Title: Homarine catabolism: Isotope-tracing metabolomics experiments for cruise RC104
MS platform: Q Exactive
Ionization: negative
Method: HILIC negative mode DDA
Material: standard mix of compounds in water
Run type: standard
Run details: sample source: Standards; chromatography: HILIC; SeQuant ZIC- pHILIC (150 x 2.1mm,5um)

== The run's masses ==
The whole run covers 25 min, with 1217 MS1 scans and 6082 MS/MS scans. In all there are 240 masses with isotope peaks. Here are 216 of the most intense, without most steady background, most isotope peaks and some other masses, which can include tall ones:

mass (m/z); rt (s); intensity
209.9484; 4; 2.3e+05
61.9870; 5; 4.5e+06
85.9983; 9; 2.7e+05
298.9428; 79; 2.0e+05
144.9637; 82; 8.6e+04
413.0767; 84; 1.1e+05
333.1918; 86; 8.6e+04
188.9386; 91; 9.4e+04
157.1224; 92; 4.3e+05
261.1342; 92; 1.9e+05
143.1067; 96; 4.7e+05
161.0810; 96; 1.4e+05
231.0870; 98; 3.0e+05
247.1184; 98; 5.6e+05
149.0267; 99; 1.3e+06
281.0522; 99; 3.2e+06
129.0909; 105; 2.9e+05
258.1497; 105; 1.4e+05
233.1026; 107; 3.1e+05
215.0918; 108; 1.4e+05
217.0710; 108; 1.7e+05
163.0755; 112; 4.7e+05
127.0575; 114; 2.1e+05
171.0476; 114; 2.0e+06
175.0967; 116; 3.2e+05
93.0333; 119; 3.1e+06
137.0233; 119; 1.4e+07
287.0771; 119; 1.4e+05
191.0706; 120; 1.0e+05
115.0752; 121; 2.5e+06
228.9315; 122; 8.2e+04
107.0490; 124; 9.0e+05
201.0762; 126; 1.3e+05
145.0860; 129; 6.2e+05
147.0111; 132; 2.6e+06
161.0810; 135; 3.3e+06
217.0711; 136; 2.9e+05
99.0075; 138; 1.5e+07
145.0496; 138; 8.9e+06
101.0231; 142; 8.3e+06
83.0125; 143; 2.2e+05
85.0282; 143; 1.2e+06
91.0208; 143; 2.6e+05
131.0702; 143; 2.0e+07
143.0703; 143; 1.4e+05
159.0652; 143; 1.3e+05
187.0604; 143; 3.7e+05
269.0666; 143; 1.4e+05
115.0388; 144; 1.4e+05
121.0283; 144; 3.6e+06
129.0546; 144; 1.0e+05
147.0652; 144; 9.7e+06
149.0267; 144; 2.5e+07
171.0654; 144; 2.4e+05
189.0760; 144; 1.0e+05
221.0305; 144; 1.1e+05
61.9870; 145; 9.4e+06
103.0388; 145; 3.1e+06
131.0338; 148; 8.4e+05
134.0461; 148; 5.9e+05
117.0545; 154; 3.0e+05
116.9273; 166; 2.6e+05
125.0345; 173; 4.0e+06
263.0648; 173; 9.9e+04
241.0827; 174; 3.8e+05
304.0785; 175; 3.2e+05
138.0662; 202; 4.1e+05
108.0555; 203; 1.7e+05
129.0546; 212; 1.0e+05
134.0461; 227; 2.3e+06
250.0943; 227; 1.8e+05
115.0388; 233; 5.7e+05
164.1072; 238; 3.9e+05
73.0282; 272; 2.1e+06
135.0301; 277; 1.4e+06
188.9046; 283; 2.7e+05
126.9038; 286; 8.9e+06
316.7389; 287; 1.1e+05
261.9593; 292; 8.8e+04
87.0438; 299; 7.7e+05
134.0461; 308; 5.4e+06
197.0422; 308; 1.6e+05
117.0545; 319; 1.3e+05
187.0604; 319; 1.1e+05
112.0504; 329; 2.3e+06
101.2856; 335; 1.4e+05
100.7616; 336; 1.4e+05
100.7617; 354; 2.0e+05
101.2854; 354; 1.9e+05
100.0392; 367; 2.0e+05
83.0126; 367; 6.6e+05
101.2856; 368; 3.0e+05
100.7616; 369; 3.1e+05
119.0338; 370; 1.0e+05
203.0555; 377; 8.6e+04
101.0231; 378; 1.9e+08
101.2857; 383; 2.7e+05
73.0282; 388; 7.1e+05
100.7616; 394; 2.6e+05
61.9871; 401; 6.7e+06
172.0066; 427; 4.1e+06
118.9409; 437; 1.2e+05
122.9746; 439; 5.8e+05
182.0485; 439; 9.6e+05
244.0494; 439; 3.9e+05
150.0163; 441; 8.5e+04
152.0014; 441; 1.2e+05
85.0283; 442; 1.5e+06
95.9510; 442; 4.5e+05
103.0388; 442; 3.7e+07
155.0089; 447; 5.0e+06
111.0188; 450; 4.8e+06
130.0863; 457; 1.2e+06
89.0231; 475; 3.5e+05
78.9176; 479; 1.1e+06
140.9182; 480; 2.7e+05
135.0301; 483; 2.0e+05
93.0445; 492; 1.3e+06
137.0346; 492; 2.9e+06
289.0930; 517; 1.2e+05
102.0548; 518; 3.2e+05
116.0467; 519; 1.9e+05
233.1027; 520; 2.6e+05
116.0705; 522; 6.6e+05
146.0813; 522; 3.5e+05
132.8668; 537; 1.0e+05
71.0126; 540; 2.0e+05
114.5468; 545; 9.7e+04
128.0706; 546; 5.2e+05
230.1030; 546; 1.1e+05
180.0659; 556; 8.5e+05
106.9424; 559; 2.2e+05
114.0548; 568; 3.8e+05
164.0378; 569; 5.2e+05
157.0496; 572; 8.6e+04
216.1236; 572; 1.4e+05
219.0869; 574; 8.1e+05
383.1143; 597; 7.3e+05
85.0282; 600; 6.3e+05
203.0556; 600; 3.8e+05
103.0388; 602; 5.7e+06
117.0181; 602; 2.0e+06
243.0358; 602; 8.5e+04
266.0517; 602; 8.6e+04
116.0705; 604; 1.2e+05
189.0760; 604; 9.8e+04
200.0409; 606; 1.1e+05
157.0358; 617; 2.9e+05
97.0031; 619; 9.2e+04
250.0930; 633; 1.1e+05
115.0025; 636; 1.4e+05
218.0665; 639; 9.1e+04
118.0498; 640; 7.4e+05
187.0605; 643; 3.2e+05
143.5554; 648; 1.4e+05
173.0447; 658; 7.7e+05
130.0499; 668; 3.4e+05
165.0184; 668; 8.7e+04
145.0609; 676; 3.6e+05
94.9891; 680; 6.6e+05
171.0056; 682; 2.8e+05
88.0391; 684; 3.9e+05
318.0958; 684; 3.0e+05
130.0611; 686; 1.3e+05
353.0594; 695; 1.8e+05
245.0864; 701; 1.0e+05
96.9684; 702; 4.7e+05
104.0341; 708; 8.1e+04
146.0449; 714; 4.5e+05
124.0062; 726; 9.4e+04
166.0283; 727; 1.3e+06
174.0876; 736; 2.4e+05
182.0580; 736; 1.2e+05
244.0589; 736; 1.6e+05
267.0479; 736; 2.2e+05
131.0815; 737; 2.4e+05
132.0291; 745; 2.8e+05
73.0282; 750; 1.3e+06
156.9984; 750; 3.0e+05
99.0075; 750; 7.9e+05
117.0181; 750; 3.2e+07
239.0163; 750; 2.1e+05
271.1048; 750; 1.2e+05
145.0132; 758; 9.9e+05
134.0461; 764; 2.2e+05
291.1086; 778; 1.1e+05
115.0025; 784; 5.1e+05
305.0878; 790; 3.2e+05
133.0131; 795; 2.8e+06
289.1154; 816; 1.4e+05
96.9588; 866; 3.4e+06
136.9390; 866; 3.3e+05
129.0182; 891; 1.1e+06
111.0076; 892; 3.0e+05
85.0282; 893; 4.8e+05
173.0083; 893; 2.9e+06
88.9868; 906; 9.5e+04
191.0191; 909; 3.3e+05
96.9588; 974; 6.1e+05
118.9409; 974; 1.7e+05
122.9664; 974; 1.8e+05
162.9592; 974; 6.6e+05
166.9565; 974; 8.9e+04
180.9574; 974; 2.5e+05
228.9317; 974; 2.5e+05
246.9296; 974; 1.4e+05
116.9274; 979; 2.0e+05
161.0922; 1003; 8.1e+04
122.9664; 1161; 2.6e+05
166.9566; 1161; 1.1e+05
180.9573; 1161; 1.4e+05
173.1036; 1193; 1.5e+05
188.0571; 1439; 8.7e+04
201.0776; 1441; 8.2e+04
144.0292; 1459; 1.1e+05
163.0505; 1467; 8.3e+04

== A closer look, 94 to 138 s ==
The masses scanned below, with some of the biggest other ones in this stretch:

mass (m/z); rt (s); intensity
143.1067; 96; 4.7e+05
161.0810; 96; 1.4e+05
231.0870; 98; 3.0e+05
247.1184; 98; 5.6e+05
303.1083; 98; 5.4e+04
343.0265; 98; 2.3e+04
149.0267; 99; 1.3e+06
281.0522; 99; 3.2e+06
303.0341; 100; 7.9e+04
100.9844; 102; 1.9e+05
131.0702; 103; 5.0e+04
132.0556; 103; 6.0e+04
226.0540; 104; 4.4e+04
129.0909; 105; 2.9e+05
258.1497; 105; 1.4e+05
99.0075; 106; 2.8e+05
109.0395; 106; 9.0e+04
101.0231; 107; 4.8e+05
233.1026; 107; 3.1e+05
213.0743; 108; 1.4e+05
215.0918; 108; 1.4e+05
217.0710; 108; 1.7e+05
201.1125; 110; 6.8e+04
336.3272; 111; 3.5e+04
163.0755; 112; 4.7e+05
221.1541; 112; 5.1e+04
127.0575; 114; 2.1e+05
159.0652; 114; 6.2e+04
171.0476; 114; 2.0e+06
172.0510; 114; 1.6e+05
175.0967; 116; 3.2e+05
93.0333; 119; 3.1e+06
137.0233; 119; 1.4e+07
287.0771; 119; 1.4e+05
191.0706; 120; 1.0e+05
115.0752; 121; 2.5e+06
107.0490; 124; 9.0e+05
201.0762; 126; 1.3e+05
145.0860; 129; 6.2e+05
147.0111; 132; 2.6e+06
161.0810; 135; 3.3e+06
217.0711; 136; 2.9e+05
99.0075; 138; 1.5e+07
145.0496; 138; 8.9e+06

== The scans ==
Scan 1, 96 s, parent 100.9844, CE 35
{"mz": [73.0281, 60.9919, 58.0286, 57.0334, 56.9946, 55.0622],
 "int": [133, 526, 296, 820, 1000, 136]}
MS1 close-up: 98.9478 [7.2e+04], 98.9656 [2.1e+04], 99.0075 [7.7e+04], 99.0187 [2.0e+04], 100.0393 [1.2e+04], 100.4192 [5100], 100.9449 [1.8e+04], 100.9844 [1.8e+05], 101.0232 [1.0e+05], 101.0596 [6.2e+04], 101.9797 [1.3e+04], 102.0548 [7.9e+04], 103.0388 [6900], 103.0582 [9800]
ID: Precursor loses CO2 to 56.9946. The spectrum may be mixed.

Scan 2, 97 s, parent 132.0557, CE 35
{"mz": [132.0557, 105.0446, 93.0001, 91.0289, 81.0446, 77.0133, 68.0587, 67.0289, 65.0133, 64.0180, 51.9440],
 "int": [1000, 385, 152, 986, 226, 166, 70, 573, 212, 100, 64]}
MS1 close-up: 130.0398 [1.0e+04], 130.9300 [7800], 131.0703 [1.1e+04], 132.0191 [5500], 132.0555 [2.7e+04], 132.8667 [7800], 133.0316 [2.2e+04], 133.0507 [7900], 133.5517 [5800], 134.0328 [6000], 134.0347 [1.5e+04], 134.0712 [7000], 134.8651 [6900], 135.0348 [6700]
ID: Tentative formulas, best first: C7H6N3-, score 0.86. The first would be C7H7N3 as [M-H]-. Assuming C7H6N3-: assigned ions: 105.0446 C6H5N2-, 91.0289 C5H3N2-, 77.0133 C4HN2-, 67.0289 C3H3N2-, 65.0133 C3HN2-, 64.0180 C4H2N-. Precursor loses HCN to 105.0446.

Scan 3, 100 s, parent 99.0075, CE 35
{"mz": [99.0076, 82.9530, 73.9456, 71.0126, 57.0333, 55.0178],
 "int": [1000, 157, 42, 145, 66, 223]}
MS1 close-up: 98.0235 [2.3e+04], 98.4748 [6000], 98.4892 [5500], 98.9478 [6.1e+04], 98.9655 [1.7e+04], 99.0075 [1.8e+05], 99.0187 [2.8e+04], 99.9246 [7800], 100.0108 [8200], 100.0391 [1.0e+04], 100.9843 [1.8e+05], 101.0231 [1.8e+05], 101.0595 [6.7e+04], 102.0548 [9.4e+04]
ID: C4H3O3-; most likely C4H4O3 as [M-H]-. No structure assigned.
Possible structures for C4H4O3 [M-H]- (probability): Succinic anhydride, O=C1CCC(=O)O1 0.16; none of these 0.84
Assigned peaks: m/z 55.0178 C3H3O- (CO2 lost); m/z 71.0126 C3H3O2- (CO lost); m/z 99.0076 C4H3O3- (precursor)

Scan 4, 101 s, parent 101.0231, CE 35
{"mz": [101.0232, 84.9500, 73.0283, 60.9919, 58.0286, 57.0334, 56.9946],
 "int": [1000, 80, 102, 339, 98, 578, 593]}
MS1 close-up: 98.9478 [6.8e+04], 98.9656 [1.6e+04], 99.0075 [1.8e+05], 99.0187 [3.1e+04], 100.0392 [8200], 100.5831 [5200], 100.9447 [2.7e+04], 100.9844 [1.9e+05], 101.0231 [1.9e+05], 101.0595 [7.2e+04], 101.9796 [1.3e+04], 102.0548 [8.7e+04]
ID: Precursor loses CO2 to 57.0334. By mass alone: 73.0283 C3H5O2-, 57.0334 C3H5O-. The spectrum may be mixed.

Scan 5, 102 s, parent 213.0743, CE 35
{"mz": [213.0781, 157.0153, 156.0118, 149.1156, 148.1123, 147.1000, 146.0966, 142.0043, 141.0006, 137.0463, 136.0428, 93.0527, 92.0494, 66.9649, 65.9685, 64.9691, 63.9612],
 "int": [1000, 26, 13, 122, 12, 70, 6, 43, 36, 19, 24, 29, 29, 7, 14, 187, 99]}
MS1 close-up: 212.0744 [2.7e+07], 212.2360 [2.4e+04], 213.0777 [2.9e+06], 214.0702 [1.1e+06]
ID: No confident match or formula. The spectrum may be mixed.

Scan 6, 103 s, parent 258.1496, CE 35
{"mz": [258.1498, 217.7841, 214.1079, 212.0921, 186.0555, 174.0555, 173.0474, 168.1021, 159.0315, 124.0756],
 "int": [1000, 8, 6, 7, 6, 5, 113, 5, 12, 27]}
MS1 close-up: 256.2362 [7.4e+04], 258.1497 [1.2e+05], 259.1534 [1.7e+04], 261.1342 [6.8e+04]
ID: C16H20NO2-; most likely C16H21NO2 as [M-H]-. No structure assigned.
Possible structures for C16H21NO2 [M-H]- (probability): 2-heptyl-3-hydroxy-4(1H)-Quinolone, CCCCCCCc1nc2ccccc2c(O)c1O 0.32; none of these 0.68
Assigned peaks: m/z 124.0756 C7H10NO- (C9H10O lost); m/z 168.1021 C9H14NO2- (C7H6 lost); m/z 174.0555 C10H8NO2- (C6H12 lost); m/z 186.0555 C11H8NO2- (C5H12 lost); m/z 258.1498 C16H20NO2- (precursor)

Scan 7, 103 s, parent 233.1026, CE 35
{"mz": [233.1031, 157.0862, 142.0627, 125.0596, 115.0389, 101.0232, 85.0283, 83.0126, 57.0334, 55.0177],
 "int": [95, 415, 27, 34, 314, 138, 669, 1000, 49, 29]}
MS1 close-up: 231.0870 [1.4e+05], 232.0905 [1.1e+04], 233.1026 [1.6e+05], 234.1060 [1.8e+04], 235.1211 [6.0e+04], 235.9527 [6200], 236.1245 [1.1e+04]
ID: Composition C10H17O6-; not identified further.
Assigned peaks: m/z 57.0334 C3H5O- (C7H12O5 lost); m/z 83.0126 C4H3O2- (C6H14O4 lost); m/z 85.0283 C4H5O2- (C6H12O4 lost); m/z 101.0232 C4H5O3- (C6H12O3 lost); m/z 115.0389 C5H7O3- (C5H10O3 lost); m/z 157.0862 C8H13O3- (C2H4O3 lost); m/z 233.1031 C10H17O6- (precursor)

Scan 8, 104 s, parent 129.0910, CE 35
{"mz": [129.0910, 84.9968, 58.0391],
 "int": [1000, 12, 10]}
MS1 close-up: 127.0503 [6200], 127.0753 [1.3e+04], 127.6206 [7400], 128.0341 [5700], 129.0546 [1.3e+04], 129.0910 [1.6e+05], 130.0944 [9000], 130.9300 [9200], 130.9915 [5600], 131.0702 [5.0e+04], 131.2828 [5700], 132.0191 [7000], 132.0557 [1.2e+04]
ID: Best ion formula, uncertain: C7H13O2-. Another ion of the same compound would help confirm this.

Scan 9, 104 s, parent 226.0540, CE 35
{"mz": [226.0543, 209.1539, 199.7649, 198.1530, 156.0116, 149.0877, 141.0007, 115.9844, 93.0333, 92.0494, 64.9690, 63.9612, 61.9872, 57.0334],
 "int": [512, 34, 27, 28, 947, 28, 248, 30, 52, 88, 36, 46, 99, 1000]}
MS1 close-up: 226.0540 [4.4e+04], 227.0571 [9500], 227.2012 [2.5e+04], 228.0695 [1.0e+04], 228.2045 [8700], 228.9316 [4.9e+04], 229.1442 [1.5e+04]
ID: Tentatively N-(3-oxobutyl)benzenesulfonamide, CC(=O)CCNS(=O)(=O)c1ccccc1 (C10H13NO3S, [M-H]-).
Possible structures for C10H13NO3S [M-H]- (probability): N-(3-oxobutyl)benzenesulfonamide, CC(=O)CCNS(=O)(=O)c1ccccc1 0.54; CC(C=O)CNS(=O)(=O)c1ccccc1 (in silico) 0.03; none of these 0.43
Assigned peaks: m/z 57.0334 C3H5O- (C7H7NO2S lost); m/z 92.0494 C6H6N- (C4H6O3S lost); m/z 93.0333 C6H5O- (C4H7NO2S lost); m/z 141.0007 C6H5O2S- (C4H7NO lost); m/z 156.0116 C6H6NO2S- (C4H6O lost); m/z 226.0543 C10H12NO3S- (precursor)

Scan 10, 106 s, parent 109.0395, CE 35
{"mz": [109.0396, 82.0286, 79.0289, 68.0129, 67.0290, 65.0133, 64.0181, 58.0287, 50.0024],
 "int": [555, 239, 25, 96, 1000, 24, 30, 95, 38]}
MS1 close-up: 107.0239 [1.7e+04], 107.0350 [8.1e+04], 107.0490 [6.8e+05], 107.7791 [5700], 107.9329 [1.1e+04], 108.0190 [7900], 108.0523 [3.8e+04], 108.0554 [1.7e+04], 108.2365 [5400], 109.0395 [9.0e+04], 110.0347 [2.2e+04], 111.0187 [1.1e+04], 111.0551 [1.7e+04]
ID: Precursor loses HCN to 82.0286, C2H2O to 67.0290. By mass alone: 68.0129 C3H2NO-, 67.0290 C3H3N2-.

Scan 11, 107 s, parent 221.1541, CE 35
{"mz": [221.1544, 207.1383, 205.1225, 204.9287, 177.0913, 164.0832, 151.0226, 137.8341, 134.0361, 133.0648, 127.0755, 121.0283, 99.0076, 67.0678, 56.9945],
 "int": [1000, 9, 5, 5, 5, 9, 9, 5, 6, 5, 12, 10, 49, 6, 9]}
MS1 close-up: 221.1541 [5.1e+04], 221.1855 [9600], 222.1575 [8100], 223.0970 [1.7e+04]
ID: C14H21O2-; most likely C14H22O2 as [M-H]-. No structure assigned.

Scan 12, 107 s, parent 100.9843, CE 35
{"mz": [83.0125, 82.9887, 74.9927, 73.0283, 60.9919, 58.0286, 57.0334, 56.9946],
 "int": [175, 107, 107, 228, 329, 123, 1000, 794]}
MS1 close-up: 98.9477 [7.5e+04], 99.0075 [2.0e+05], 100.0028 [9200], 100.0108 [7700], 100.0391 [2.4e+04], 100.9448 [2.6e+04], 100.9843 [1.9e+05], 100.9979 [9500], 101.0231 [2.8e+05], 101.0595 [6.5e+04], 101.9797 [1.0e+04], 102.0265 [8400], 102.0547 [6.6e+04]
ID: Precursor loses CO2 to 56.9946. The spectrum may be mixed.

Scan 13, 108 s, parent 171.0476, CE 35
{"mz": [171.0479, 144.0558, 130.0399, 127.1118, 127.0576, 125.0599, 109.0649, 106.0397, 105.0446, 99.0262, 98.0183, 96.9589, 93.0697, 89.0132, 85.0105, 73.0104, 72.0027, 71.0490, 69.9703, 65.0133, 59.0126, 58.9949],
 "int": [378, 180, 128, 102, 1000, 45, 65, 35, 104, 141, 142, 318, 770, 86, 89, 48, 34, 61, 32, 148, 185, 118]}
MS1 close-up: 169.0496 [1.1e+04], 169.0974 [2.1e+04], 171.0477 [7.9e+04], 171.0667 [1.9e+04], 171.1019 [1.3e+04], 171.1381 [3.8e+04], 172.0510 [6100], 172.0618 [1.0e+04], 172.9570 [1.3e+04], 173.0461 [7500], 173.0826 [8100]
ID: Precursor loses CO2 to 127.0576. By mass alone: 59.0126 C2H3O2-.

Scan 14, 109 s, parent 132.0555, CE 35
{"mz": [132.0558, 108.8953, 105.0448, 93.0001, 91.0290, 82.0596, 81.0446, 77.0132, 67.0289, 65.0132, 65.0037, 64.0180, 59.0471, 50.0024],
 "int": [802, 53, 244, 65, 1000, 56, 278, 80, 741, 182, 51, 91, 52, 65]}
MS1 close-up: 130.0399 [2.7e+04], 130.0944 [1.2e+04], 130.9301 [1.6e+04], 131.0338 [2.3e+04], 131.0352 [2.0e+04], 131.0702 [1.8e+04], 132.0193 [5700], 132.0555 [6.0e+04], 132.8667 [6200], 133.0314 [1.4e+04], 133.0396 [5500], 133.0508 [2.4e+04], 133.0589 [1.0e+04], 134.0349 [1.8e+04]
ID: Tentative formulas, best first: C7H6N3-, score 0.89. The first would be C7H7N3 as [M-H]-. Assuming C7H6N3-: assigned ions: 105.0448 C6H5N2-, 91.0290 C5H3N2-, 77.0132 C4HN2-, 67.0289 C3H3N2-, 65.0132 C3HN2-, 64.0180 C4H2N-, 50.0024 C3N-. Precursor loses HCN to 105.0448.

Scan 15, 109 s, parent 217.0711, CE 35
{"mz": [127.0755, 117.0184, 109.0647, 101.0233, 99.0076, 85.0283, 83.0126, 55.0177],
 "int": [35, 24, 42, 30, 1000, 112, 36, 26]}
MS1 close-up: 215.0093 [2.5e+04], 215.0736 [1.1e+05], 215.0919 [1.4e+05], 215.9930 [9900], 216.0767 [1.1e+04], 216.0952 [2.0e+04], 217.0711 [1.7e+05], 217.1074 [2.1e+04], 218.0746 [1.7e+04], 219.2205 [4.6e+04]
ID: Composition C9H13O6-; not identified further.
Assigned peaks: m/z 85.0283 C4H5O2- (C5H8O4 lost); m/z 99.0076 C4H3O3- (C5H10O3 lost); m/z 109.0647 C7H9O- (C2H4O5 lost)

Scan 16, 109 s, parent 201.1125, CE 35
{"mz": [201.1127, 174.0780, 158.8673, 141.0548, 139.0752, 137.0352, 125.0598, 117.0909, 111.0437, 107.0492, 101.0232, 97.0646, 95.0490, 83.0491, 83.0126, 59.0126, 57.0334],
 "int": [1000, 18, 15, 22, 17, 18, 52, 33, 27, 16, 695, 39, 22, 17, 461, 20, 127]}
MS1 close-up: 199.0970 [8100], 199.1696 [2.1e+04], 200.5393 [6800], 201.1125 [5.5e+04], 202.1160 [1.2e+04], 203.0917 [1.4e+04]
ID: C10H17O4-; most likely C10H18O4 as [M-H]-. No structure assigned.
Assigned peaks: m/z 57.0334 C3H5O- (C7H12O3 lost); m/z 83.0126 C4H3O2- (C6H14O2 lost); m/z 97.0646 C6H9O- (C4H8O3 lost); m/z 101.0232 C4H5O3- (C6H12O lost); m/z 117.0909 C6H13O2- (C4H4O2 lost); m/z 125.0598 C7H9O2- (C3H8O2 lost); m/z 201.1127 C10H17O4- (precursor)

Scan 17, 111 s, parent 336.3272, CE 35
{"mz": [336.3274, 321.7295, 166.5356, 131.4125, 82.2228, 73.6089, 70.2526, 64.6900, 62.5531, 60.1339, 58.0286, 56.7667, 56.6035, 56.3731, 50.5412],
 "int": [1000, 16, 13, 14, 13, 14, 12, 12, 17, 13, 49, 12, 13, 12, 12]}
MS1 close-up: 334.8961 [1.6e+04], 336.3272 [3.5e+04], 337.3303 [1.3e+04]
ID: Best ion formula, uncertain: C22H42NO-. This scan alone may not settle the call.

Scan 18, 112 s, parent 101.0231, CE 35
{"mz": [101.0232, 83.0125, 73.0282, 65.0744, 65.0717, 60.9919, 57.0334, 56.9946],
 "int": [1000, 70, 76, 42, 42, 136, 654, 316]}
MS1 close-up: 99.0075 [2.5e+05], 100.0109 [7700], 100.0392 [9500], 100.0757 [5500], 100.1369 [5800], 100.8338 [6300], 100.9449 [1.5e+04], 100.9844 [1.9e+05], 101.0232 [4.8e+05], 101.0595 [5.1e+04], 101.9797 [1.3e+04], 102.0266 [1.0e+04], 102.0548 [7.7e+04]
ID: Composition C4H5O3-; not identified further.
Assigned peaks: m/z 57.0334 C3H5O- (CO2 lost); m/z 60.9919 CHO3- (C3H4 lost); m/z 73.0282 C3H5O2- (CO lost); m/z 83.0125 C4H3O2- (H2O lost); m/z 101.0232 C4H5O3- (precursor)

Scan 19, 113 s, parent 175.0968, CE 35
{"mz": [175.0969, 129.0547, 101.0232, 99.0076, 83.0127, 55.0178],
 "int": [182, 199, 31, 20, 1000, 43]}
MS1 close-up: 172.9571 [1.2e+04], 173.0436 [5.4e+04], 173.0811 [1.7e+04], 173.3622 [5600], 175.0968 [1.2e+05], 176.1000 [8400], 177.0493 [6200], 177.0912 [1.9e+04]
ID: Composition C8H15O4-; not identified further.
Assigned peaks: m/z 55.0178 C3H3O- (C5H12O3 lost); m/z 83.0127 C4H3O2-; m/z 129.0547 C6H9O3- (C2H6O lost); m/z 175.0969 C8H15O4- (precursor)

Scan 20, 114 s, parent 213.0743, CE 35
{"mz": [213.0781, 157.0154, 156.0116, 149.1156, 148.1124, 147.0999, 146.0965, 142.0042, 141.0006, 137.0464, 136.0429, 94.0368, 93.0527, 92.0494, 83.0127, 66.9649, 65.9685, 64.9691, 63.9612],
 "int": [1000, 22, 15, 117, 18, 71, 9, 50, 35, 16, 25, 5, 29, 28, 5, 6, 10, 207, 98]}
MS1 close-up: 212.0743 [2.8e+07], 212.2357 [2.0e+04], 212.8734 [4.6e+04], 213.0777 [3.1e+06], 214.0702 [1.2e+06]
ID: No confident match or formula. The spectrum may be mixed.

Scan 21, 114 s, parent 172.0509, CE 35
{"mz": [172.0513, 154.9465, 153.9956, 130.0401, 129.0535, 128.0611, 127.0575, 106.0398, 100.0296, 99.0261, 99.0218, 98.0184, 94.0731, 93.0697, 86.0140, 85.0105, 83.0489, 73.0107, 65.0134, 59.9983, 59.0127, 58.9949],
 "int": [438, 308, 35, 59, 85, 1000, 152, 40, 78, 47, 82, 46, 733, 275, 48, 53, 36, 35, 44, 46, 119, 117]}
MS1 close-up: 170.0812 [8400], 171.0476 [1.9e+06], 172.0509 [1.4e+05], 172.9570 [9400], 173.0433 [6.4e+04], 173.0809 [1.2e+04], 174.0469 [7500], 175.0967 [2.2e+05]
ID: Precursor loses CO2 to 128.0611.

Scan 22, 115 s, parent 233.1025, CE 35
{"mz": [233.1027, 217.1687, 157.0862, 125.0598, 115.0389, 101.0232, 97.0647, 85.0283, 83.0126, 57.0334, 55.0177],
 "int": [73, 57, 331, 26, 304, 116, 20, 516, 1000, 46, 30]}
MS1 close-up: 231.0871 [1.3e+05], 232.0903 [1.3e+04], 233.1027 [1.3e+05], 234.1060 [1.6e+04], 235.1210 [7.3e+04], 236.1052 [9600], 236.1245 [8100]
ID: Composition C10H17O6-; not identified further.
Assigned peaks: m/z 57.0334 C3H5O- (C7H12O5 lost); m/z 83.0126 C4H3O2- (C6H14O4 lost); m/z 85.0283 C4H5O2- (C6H12O4 lost); m/z 101.0232 C4H5O3- (C6H12O3 lost); m/z 115.0389 C5H7O3- (C5H10O3 lost); m/z 157.0862 C8H13O3- (C2H4O3 lost); m/z 233.1027 C10H17O6- (precursor)

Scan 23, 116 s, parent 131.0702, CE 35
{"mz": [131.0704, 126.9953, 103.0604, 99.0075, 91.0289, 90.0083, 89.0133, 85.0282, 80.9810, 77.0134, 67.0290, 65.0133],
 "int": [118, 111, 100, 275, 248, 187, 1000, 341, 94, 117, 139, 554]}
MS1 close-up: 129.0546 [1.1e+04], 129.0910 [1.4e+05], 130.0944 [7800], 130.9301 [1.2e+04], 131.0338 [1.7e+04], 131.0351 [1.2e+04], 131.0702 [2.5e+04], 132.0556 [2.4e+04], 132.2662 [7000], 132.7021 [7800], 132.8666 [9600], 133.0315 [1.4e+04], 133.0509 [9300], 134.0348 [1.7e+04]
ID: Best ion formula, uncertain: C6H11O3-. The spectrum may be mixed.

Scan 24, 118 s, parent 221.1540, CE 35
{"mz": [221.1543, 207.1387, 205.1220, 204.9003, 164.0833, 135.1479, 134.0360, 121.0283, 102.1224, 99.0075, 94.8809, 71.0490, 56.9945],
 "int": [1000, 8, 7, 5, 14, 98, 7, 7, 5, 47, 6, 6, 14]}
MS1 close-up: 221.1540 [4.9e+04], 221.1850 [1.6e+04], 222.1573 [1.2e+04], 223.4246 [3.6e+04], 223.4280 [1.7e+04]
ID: Best ion formula, uncertain: C14H21O2-. This scan alone may not settle the call.

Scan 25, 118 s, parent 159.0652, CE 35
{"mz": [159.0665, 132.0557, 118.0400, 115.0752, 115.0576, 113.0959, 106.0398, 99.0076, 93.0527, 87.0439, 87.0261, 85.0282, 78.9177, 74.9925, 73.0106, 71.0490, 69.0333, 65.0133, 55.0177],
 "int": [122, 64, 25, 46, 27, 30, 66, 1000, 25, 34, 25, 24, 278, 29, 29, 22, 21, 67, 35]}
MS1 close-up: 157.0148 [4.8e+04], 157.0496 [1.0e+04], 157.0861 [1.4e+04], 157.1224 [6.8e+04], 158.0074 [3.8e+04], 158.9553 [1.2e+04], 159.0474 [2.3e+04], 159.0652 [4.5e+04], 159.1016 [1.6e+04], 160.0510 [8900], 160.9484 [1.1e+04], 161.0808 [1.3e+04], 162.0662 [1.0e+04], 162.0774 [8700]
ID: Tentative formulas, best first: C7H11O4-, score 0.50. The first would be C7H12O4 as [M-H]-. Assuming C7H11O4-: fragments: 115.0752 C6H11O2-, 99.0076 C4H3O3-. The spectrum may be mixed.

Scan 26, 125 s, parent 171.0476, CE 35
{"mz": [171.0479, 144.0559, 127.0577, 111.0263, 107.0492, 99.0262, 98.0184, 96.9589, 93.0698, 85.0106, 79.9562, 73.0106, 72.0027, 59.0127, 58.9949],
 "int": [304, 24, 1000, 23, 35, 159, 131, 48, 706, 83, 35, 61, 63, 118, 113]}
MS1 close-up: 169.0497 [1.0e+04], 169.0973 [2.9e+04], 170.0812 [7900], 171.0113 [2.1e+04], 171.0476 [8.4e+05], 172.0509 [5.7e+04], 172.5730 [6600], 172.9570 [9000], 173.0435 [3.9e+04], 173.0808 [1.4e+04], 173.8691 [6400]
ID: Formula only (level 4): ion C8H11O2S-; adduct uncertain.
Assigned peaks: m/z 58.9949 C2H3S- (C6H8O2 lost); m/z 59.0127 C2H3O2- (C6H8S lost); m/z 73.0106 C3H5S- (C5H6O2 lost); m/z 85.0106 C4H5S- (C4H6O2 lost); m/z 93.0698 C7H9- (CH2O2S lost); m/z 99.0262 C5H7S- (C3H4O2 lost); m/z 127.0577 C7H11S- (CO2 lost); m/z 171.0479 C8H11O2S- (precursor)

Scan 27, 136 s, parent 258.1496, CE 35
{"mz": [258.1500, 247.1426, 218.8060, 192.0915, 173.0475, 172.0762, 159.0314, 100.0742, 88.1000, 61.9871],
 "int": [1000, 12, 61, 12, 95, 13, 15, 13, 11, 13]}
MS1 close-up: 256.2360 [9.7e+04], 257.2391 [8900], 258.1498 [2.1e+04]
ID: Best ion formula, uncertain: C16H20NO2-.
Assigned peaks: m/z 172.0762 C11H10NO- (C5H10O lost); m/z 258.1500 C16H20NO2- (precursor)

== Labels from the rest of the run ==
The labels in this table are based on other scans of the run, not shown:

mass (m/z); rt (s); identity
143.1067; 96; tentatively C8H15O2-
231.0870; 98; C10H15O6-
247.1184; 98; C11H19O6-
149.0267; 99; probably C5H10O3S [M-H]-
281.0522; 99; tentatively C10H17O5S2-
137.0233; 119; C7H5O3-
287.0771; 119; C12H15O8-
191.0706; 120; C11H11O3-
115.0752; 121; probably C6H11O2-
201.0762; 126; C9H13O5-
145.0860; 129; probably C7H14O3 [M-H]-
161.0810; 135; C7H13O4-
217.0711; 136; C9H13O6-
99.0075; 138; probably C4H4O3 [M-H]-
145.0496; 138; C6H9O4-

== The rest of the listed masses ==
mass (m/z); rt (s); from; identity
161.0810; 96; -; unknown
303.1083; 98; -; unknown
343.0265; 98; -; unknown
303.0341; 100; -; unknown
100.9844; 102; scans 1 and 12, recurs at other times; unknown (perhaps background, or a peak's tail)
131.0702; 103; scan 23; tentatively C6H11O3- (the spectrum may be mixed)
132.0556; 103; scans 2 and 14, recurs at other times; unknown (perhaps background, or a peak's tail)
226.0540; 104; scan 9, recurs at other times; tentatively N-(3-oxobutyl)benzenesulfonamide, C10H13NO3S [M-H]- (perhaps background, or a peak's tail)
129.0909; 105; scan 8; tentatively C7H13O2-
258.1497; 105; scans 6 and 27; probably C16H21NO2 [M-H]-
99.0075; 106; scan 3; probably C4H4O3 [M-H]-
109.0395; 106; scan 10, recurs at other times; unknown (perhaps background, or a peak's tail)
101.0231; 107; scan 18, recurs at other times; C4H5O3- (perhaps background, or a peak's tail)
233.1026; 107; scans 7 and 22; C10H17O6-
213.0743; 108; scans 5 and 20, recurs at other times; unknown (perhaps background, or a peak's tail)
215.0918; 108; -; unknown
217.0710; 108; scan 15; C9H13O6-
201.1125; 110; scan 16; probably C10H18O4 [M-H]-
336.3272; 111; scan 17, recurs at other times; tentatively C22H42NO- (perhaps background, or a peak's tail)
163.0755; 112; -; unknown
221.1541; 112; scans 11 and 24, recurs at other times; probably C14H22O2 [M-H]- (perhaps background, or a peak's tail)
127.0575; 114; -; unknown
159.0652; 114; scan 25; unknown
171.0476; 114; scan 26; C8H11O2S-
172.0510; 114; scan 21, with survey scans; probably an isotope peak of 171.0476
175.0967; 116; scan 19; C8H15O4-
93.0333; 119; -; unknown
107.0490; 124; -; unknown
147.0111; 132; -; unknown